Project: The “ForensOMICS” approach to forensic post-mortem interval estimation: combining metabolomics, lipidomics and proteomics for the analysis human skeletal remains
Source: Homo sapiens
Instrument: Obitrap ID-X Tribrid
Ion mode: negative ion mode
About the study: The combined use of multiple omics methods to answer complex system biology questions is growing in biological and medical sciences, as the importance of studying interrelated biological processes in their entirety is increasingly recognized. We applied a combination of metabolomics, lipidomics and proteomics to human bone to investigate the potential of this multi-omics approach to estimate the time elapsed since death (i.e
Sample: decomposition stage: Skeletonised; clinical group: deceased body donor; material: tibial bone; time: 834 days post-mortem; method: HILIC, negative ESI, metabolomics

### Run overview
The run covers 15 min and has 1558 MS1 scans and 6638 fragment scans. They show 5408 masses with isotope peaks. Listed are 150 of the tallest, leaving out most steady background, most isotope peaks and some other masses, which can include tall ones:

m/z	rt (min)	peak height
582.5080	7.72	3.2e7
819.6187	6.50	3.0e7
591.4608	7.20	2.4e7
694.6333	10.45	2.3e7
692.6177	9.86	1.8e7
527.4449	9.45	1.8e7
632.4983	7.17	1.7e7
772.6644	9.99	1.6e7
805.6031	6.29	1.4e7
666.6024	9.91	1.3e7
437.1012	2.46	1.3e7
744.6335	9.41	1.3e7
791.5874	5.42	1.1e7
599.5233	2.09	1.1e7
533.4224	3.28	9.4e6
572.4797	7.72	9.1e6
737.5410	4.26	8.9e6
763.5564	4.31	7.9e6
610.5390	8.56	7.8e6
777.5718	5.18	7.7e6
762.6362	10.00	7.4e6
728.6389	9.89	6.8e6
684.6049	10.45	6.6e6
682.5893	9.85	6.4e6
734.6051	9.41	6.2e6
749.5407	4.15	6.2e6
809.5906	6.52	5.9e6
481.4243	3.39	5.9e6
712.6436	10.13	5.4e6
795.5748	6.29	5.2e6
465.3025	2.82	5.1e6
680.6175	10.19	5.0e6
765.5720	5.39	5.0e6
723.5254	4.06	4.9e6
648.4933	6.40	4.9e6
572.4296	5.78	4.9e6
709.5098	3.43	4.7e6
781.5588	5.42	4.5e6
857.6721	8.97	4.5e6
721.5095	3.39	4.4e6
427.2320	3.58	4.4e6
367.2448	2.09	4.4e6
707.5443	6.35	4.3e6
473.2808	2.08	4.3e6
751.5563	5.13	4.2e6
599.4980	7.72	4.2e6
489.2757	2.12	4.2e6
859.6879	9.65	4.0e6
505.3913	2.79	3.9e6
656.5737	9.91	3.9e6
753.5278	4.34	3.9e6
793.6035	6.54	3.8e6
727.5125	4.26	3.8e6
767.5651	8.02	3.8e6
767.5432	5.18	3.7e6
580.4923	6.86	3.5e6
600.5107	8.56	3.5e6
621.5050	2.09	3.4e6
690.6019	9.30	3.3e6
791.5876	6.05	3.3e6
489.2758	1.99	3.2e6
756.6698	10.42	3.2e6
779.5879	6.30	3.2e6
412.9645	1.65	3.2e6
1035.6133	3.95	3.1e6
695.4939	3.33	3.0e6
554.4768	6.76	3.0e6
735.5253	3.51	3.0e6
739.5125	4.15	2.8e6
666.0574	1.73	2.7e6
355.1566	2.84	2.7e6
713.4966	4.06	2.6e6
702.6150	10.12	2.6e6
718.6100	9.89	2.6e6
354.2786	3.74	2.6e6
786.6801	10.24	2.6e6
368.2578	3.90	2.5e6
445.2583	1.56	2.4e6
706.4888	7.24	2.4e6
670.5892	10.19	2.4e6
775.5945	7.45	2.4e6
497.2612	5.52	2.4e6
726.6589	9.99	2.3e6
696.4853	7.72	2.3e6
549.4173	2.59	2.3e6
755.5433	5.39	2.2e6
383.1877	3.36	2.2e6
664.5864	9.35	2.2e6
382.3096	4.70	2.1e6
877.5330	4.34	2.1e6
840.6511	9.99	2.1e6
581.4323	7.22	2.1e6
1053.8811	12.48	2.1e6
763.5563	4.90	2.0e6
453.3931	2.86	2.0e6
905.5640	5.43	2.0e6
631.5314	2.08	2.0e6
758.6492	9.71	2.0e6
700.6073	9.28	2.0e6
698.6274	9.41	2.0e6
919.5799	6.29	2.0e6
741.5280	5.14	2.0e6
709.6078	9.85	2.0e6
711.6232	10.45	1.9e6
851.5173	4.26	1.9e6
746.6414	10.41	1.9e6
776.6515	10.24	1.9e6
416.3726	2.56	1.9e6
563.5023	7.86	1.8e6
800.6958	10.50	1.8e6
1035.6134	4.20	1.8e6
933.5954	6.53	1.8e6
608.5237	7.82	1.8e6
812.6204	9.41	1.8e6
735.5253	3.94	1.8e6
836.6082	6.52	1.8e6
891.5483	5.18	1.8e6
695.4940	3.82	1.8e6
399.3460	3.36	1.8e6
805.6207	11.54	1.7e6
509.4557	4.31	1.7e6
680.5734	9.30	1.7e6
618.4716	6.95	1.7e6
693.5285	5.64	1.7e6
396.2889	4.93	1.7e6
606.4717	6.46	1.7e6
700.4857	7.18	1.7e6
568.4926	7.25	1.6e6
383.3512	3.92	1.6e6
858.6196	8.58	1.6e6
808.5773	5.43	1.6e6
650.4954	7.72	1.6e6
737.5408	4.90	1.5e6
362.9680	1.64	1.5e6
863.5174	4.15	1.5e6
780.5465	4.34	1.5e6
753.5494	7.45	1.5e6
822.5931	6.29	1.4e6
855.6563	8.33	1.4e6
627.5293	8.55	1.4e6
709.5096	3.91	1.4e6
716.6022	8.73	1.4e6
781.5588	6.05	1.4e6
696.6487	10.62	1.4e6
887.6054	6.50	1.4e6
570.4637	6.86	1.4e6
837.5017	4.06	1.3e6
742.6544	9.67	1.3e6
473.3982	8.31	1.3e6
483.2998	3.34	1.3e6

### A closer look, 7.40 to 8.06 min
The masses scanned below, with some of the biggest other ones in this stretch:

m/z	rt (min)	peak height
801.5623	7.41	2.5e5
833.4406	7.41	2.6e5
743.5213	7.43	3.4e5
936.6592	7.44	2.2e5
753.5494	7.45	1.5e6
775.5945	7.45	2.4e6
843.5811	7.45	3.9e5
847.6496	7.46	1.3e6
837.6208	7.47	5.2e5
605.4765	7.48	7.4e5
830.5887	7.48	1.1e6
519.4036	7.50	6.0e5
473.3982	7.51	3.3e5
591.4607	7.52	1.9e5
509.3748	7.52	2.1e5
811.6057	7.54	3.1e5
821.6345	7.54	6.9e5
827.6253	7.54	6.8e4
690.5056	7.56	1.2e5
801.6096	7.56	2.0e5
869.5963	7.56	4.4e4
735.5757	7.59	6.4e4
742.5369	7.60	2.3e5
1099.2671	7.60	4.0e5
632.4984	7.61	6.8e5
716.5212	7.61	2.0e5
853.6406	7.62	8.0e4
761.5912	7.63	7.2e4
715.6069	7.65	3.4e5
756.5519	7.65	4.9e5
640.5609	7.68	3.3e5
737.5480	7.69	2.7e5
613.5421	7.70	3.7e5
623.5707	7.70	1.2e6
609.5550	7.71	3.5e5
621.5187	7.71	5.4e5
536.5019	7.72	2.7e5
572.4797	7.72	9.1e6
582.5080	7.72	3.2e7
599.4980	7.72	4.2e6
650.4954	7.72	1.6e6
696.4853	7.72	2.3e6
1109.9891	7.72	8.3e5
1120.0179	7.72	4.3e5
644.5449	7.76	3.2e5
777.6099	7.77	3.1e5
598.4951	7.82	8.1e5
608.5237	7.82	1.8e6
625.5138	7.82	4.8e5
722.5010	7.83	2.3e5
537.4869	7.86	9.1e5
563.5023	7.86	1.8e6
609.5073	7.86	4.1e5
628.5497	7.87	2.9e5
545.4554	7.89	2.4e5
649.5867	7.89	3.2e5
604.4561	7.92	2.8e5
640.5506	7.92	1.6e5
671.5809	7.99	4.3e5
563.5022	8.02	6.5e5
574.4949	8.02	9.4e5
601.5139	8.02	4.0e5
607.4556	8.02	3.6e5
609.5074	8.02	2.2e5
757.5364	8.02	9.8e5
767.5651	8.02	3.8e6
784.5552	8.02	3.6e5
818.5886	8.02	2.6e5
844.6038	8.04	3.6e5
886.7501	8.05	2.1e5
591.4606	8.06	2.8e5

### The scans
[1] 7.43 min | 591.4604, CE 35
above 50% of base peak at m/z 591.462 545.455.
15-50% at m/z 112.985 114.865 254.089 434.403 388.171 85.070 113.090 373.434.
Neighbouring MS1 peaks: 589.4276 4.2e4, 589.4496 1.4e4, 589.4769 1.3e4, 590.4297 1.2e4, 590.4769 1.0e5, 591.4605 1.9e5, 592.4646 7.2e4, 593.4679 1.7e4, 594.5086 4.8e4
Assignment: Best ion formula, uncertain: C36H63O6-. This scan alone may not settle the call. Some main peaks are unassigned, so the spectrum may be mixed.

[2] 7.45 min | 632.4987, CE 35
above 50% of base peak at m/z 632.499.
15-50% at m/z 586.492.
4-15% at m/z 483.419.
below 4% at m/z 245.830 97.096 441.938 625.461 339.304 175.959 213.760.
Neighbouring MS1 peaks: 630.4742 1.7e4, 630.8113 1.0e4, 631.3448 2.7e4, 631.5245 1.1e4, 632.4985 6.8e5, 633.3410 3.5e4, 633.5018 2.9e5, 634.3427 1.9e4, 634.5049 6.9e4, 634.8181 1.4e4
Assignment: Ranked ion formulas (unconfirmed): C37H66N3O5- 0.15. Neutral losses: CH2O2 to 586.492.

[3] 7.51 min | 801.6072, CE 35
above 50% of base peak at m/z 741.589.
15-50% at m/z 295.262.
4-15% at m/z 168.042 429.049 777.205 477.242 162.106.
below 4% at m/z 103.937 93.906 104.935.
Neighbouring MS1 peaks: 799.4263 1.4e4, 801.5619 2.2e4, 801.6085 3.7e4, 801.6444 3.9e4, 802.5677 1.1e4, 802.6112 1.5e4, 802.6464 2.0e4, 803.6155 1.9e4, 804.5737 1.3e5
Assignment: Likely formula C43H85N2O6P ([M+HCOO]-, ion C44H86N2O8P-). Class: Sphingolipids.
Peaks: 168.042 C4H11NO4P-; 295.262 C19H35O2-; 741.589 C42H82N2O6P-

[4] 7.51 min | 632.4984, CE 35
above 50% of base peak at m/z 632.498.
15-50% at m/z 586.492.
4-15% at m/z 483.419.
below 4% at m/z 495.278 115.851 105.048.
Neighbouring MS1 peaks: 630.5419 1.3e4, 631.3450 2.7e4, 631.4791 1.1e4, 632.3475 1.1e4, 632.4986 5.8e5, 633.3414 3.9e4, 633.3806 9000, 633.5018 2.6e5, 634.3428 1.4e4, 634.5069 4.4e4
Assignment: Ranked ion formulas (unconfirmed): C35H71NO6P- 0.51. Assuming C35H71NO6P-: peaks explained: 586.492 C34H69NO4P-, 483.419 C33H55O2-. Neutral losses: CH2O2 to 586.492.

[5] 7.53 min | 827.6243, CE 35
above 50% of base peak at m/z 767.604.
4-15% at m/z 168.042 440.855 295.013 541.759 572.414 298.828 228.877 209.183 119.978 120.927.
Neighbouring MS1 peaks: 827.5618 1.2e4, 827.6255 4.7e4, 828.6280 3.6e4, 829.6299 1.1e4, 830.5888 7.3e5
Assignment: SM 40:3;O2, C45H87N2O6P, [M+HCOO]-; sphingomyelin by its class-specific fragments.
Peaks: 168.042 C4H11NO4P-; 767.604 C44H84N2O6P-

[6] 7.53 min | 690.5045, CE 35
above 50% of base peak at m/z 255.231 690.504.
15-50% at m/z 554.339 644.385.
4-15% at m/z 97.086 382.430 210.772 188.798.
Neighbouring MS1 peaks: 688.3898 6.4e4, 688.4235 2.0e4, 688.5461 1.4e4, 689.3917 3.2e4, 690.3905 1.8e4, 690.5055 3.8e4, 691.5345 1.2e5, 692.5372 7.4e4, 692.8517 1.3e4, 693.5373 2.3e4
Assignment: Likely formula C37H74NO8P ([M-H]-, ion C37H73NO8P-). Class: Glycerophospholipids.
Peaks: 255.231 C16H31O2-; 690.504 C37H73NO8P- precursor

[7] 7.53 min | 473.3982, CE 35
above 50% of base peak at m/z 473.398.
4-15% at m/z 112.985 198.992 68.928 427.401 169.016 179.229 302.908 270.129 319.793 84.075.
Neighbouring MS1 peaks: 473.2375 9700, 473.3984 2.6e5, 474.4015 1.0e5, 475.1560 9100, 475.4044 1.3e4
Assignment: Best ion formula, uncertain: C31H53O3-. Another ion of the same compound would help confirm this.

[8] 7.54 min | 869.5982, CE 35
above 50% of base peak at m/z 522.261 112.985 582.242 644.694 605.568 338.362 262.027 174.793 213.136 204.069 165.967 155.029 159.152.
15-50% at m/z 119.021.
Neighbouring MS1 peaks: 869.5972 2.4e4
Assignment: Comes out with scan 3, and together they fit one molecule, C43H85N2O6P, as [M+HCOO]- there and [M+HCOO+HCOONa]- here. The ion is then C45H87N2NaO10P-.
Peaks: 112.985 C2H2NaO4-; 119.021 C4H4N2NaO-; 155.029 C2H7N2O6-; 165.967 C4H2NNaO3P-

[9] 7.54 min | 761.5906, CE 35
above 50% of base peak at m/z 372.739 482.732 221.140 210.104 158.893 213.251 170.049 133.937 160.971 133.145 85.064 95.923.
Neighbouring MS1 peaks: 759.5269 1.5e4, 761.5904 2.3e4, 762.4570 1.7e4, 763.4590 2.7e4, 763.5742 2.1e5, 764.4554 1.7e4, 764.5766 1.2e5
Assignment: The ion is C46H81O8-. This scan alone may not settle the call. Some main peaks are unassigned, so the spectrum may be mixed.

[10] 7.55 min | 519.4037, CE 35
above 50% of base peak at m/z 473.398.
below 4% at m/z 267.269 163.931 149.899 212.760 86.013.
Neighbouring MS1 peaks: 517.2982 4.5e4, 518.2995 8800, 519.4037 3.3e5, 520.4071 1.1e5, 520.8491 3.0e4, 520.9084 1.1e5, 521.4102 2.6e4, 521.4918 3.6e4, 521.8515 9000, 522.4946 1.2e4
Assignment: Elutes with scan 7, and together they fit one molecule, C31H54O3, as [M-H]- there and [M+HCOO]- here. That would make the ion C32H55O5-.
Peaks: 473.398 C31H53O3-

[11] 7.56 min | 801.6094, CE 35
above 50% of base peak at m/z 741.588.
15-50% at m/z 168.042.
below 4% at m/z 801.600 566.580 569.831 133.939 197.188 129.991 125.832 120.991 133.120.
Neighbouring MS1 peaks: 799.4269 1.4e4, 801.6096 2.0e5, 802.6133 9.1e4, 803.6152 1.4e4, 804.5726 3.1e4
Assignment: [M+HCOO]- of SM 38:2;O2, C43H85N2O6P (rule-based lipid annotation).
Peaks: 168.042 C4H11NO4P-; 741.588 C42H82N2O6P-

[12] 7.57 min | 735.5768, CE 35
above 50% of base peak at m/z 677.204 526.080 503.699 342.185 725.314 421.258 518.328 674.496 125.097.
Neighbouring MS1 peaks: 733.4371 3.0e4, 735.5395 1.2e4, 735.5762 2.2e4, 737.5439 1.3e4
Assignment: The ion is C44H79O8-. This scan alone may not settle the call. Some main peaks are unassigned, so the spectrum may be mixed.

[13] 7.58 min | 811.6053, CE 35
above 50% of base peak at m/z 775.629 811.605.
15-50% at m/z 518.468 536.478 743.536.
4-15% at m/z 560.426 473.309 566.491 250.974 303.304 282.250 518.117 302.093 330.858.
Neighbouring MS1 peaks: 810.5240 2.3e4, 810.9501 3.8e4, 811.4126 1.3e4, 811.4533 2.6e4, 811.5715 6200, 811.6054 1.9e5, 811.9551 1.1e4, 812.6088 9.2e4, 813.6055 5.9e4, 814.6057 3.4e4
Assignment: Neutral losses: HCl to 775.629, C5H8 to 743.536.

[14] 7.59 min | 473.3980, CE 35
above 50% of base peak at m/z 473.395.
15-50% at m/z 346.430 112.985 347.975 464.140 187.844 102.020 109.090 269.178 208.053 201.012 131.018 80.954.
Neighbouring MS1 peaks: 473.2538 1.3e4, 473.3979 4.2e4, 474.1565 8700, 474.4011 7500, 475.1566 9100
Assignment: Best ion formula, uncertain: C31H53O3-. Another ion of the same compound would help confirm this. Some main peaks are unassigned, so the spectrum may be mixed.

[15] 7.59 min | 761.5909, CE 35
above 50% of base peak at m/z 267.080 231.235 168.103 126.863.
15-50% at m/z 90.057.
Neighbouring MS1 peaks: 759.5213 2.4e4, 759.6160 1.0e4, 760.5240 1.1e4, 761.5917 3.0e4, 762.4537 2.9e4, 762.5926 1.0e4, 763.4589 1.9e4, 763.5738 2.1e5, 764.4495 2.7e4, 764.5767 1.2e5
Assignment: The ion is C46H81O8-. This scan alone may not settle the call. Some main peaks are unassigned, so the spectrum may be mixed.

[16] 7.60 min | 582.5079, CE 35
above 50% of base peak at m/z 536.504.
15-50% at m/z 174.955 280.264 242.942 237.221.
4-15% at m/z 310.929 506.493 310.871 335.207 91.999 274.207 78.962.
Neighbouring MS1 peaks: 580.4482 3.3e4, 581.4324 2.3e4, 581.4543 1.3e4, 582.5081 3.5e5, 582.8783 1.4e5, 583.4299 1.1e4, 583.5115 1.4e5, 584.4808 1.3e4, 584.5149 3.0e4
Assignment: The ion is C35H68NO5-. Class: Sphingolipids.
Peaks: 91.999 CH2NO4-; 237.221 C16H29O-; 280.264 C18H34NO-; 506.493 C33H64NO2-; 536.504 C34H66NO3-

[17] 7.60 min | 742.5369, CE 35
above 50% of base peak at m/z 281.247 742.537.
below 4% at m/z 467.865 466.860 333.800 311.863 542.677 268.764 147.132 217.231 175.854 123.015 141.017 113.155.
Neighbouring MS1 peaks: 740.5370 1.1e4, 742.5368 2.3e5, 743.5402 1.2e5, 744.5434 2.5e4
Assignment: Likely formula C41H78NO8P ([M-H]-, ion C41H77NO8P-). Class: Glycerophospholipids.
Peaks: 281.247 C18H33O2-; 742.537 C41H77NO8P- precursor

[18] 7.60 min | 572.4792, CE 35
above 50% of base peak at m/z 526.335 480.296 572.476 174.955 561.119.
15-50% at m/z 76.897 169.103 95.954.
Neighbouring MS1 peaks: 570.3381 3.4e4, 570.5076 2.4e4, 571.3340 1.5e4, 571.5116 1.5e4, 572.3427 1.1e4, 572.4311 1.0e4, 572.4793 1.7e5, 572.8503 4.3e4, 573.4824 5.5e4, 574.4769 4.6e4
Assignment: Appears at about the same time as scan 16, and together they fit one molecule, C34H67NO3, as [M+HCOO]- there and [M+Cl]- here. That would make the ion C34H67ClNO3-.

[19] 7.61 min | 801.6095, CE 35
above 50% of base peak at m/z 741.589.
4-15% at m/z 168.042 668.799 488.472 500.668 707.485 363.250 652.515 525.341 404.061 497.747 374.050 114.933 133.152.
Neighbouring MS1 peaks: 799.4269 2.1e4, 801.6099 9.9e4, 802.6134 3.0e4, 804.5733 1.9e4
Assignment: Fragments are those of a sphingomyelin. Mass fits SM 38:2;O2, C43H85N2O6P, as [M+HCOO]-.
Peaks: 168.042 C4H11NO4P-; 741.589 C42H82N2O6P-

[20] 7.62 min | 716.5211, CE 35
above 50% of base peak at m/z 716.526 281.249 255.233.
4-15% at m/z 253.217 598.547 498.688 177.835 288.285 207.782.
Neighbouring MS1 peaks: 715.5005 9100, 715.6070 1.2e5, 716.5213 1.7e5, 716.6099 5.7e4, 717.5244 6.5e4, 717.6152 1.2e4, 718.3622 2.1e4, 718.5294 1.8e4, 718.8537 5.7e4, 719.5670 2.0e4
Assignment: A weak lead: PE 34:1, C39H76NO8P, [M-H]-.
Peaks: 253.217 C16H29O2-; 255.233 C16H31O2-; 281.249 C18H33O2-; 716.526 C39H75NO8P- precursor

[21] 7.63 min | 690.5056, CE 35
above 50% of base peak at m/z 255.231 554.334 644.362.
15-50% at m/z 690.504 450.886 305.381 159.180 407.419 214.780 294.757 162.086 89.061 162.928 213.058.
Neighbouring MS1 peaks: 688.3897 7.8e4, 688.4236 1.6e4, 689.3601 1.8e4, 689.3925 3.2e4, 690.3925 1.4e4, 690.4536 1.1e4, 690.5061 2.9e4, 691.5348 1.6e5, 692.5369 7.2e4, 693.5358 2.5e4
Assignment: The ion is C37H73NO8P-. This scan alone may not settle the call. Some main peaks are unassigned, so the spectrum may be mixed.

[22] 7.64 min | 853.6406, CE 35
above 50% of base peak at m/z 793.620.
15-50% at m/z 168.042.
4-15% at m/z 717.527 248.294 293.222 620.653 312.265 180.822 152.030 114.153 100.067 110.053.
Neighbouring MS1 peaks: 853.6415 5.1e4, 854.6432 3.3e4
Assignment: A weak lead: PE-Cer 44:4;O2, C46H87N2O6P, [M+CH3COO]-. This scan alone may not settle the call.
Peaks: 168.042 C4H11NO4P-; 793.620 C46H86N2O6P-

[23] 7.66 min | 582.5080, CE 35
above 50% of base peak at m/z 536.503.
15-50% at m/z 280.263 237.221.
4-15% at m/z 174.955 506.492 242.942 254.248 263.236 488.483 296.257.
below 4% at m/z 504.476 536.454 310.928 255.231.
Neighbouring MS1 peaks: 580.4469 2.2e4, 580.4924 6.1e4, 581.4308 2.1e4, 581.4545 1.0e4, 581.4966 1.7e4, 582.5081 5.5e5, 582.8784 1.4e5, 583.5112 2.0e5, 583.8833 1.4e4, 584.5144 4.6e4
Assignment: The ion is C35H68NO5-. Class: Sphingolipids.
Peaks: 237.221 C16H29O-; 254.248 C16H32NO-; 263.236 C18H31O-; 280.263 C18H34NO-; 296.257 C18H34NO2-; 488.483 C33H62NO-; 506.492 C33H64NO2-; 536.503 C34H66NO3-

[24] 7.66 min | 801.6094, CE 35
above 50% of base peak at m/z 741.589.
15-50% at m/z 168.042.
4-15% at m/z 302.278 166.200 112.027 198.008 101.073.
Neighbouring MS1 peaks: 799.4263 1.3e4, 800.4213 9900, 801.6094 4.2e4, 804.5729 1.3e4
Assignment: sphingomyelin; SM 38:2;O2; C43H85N2O6P; [M+HCOO]-. Sum composition; the individual chains are not resolved.
Peaks: 101.073 C4H9N2O-; 168.042 C4H11NO4P-; 741.589 C42H82N2O6P-

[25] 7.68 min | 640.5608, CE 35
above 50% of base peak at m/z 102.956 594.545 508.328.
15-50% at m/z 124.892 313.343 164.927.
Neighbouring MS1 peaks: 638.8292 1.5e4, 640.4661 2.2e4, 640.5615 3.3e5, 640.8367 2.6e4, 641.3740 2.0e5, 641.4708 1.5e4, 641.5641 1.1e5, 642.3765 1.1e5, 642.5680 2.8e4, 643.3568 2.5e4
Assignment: Likely inorganic or metal-containing ion.

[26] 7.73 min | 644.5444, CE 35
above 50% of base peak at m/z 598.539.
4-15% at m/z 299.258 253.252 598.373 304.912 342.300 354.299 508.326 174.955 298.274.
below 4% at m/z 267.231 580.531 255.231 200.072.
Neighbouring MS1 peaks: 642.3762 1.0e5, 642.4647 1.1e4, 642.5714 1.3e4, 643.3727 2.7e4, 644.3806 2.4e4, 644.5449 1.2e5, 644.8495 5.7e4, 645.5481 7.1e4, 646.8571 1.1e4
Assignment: The ion is C37H74NO7-. Class: Sphingolipids.
Peaks: 253.252 C17H33O-; 298.274 C18H36NO2-; 299.258 C18H35O3-; 342.300 C20H40NO3-; 354.299 C21H40NO3-; 598.539 C36H72NO5-

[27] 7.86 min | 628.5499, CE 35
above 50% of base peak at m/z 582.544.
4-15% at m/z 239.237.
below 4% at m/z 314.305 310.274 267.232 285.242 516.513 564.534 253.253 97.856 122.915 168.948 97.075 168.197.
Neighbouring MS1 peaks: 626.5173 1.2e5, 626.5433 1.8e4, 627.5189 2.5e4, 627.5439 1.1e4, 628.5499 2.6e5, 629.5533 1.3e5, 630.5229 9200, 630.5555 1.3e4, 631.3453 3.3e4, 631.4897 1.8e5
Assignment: The ion is C37H74NO6-. Class: Sphingolipids.
Peaks: 239.237 C16H31O-; 582.544 C36H72NO4-

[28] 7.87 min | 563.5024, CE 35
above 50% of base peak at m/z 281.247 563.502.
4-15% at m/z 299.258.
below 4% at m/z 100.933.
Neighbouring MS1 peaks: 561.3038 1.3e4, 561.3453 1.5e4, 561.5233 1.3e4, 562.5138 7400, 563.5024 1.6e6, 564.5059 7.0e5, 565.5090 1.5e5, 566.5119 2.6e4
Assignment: The ion is C36H67O4-. Class: Fatty Acyls.
Peaks: 281.247 C18H33O2-; 299.258 C18H35O3-; 563.502 C36H67O4- precursor

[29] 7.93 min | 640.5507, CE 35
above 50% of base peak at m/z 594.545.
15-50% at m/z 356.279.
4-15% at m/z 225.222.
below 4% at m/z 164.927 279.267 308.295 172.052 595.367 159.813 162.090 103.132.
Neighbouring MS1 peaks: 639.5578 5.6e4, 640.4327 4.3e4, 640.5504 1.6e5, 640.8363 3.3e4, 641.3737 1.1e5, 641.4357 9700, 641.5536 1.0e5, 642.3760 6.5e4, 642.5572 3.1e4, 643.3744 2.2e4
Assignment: Best ion formula, uncertain: C38H74NO6-.
Peaks: 225.222 C15H29O-; 356.279 C20H38NO4-; 594.545 C37H72NO4-

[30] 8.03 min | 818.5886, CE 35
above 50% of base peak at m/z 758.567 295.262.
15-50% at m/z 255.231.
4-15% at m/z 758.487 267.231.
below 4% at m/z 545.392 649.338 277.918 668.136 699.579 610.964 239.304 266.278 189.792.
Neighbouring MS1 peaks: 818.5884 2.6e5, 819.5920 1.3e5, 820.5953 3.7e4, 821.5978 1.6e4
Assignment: Level 3: PC 16:0_19:1 | C43H84NO8P | [M+HCOO]-.
Peaks: 255.231 C16H31O2-; 267.231 C17H31O2-; 295.262 C19H35O2-; 758.567 C42H81NO8P-

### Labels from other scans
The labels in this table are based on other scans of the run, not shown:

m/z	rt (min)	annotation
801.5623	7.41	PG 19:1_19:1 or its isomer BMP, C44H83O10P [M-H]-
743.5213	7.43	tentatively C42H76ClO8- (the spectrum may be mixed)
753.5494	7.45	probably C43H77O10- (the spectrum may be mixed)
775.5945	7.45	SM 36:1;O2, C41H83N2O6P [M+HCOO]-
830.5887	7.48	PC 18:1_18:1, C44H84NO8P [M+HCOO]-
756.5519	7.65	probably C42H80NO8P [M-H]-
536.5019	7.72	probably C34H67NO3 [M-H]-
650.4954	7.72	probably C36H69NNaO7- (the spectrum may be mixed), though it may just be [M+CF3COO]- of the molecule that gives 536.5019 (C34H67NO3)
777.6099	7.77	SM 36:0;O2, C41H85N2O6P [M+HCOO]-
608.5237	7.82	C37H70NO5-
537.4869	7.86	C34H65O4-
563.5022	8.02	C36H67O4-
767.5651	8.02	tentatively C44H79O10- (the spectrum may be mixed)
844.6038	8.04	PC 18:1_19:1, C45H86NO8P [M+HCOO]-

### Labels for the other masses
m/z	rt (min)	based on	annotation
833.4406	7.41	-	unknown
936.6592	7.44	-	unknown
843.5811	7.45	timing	probably [M+HCOO+HCOONa]- of the molecule that gives 775.5945 (SM 36:1;O2)
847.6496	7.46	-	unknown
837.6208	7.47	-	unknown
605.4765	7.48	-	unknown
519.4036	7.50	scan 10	tentatively C32H55O5-, which with 473.3982 and 509.3748 fits [M+HCOO]- of C31H54O3
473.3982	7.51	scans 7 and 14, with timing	probably [M-H]- of the molecule that gives 519.4036 (tentatively C31H54O3)
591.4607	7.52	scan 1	tentatively C36H63O6- (the spectrum may be mixed)
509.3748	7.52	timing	probably [M+Cl]- of the molecule that gives 519.4036 (tentatively C31H54O3)
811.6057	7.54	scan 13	unknown
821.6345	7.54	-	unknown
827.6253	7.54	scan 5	SM 40:3;O2, C45H87N2O6P [M+HCOO]-
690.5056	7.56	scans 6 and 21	probably C37H74NO8P [M-H]-
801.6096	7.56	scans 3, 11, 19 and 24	SM 38:2;O2, C43H85N2O6P [M+HCOO]-
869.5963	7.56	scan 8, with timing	probably [M+HCOO+HCOONa]- of the molecule that gives 801.6096 (SM 38:2;O2)
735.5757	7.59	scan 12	probably C44H79O8- (the spectrum may be mixed)
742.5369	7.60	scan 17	probably C41H78NO8P [M-H]-
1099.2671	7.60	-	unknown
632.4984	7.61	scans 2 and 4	unknown
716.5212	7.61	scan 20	tentatively PE 34:1, C39H76NO8P [M-H]-
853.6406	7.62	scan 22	tentatively PE-Cer 44:4;O2, C46H87N2O6P [M+CH3COO]-
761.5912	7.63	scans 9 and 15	probably C46H81O8- (the spectrum may be mixed)
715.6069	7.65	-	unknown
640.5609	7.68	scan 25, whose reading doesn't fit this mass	unknown
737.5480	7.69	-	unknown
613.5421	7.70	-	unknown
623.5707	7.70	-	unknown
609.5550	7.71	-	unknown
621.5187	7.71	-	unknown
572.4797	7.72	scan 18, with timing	probably [M+Cl]- of the molecule that gives 536.5019 (C34H67NO3)
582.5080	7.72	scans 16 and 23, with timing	probably [M+HCOO]- of the molecule that gives 536.5019 (C34H67NO3)
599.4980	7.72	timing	probably [M+NO3]- of the molecule that gives 536.5019 (C34H67NO3)
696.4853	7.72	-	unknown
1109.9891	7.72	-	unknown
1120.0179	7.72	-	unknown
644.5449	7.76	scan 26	C37H74NO7-
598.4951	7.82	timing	probably [M+Cl]- of the molecule that gives 608.5237 (C36H69NO3)
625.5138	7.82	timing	probably [M+NO3]- of the molecule that gives 608.5237 (C36H69NO3)
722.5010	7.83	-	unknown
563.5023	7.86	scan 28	C36H67O4-
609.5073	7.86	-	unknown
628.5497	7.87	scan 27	C37H74NO6-
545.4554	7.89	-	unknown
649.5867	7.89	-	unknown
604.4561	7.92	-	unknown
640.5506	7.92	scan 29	tentatively C38H74NO6-
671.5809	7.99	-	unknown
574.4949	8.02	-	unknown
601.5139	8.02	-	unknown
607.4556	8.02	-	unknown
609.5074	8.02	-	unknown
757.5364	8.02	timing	probably [M+Cl]- of the molecule that gives 767.5651 (tentatively C43H78O8)
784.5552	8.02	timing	probably [M+NO3]- of the molecule that gives 767.5651 (tentatively C43H78O8)
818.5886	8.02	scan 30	PC 16:0_19:1, C43H84NO8P [M+HCOO]-
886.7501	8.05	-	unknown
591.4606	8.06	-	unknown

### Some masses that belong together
- At 7.45 min, 2 masses probably come from one molecule, SM 36:1;O2 (C41H83N2O6P): 775.5945 [M+HCOO]- and 843.5811 [M+HCOO+HCOONa]-.
- At 7.50 min, 3 masses probably come from one molecule, C31H54O3: 519.4036 [M+HCOO]-, 473.3982 [M-H]- and 509.3748 [M+Cl]-.
- At 7.56 min, 2 masses probably come from one molecule, SM 38:2;O2 (C43H85N2O6P): 801.6096 [M+HCOO]- and 869.5963 [M+HCOO+HCOONa]-.
- At 7.72 min, 4 masses probably come from one molecule, C34H67NO3: 536.5019 [M-H]-, 582.5080 [M+HCOO]-, 572.4797 [M+Cl]- and 599.4980 [M+NO3]-.
- At 7.82 min, 3 masses probably come from one molecule, C36H69NO3: 608.5237 [M+HCOO]-, 598.4951 [M+Cl]- and 625.5138 [M+NO3]-.
- At 8.02 min, 3 masses probably come from one molecule, C43H78O8: 767.5651 [M+HCOO]-, 757.5364 [M+Cl]- and 784.5552 [M+NO3]-.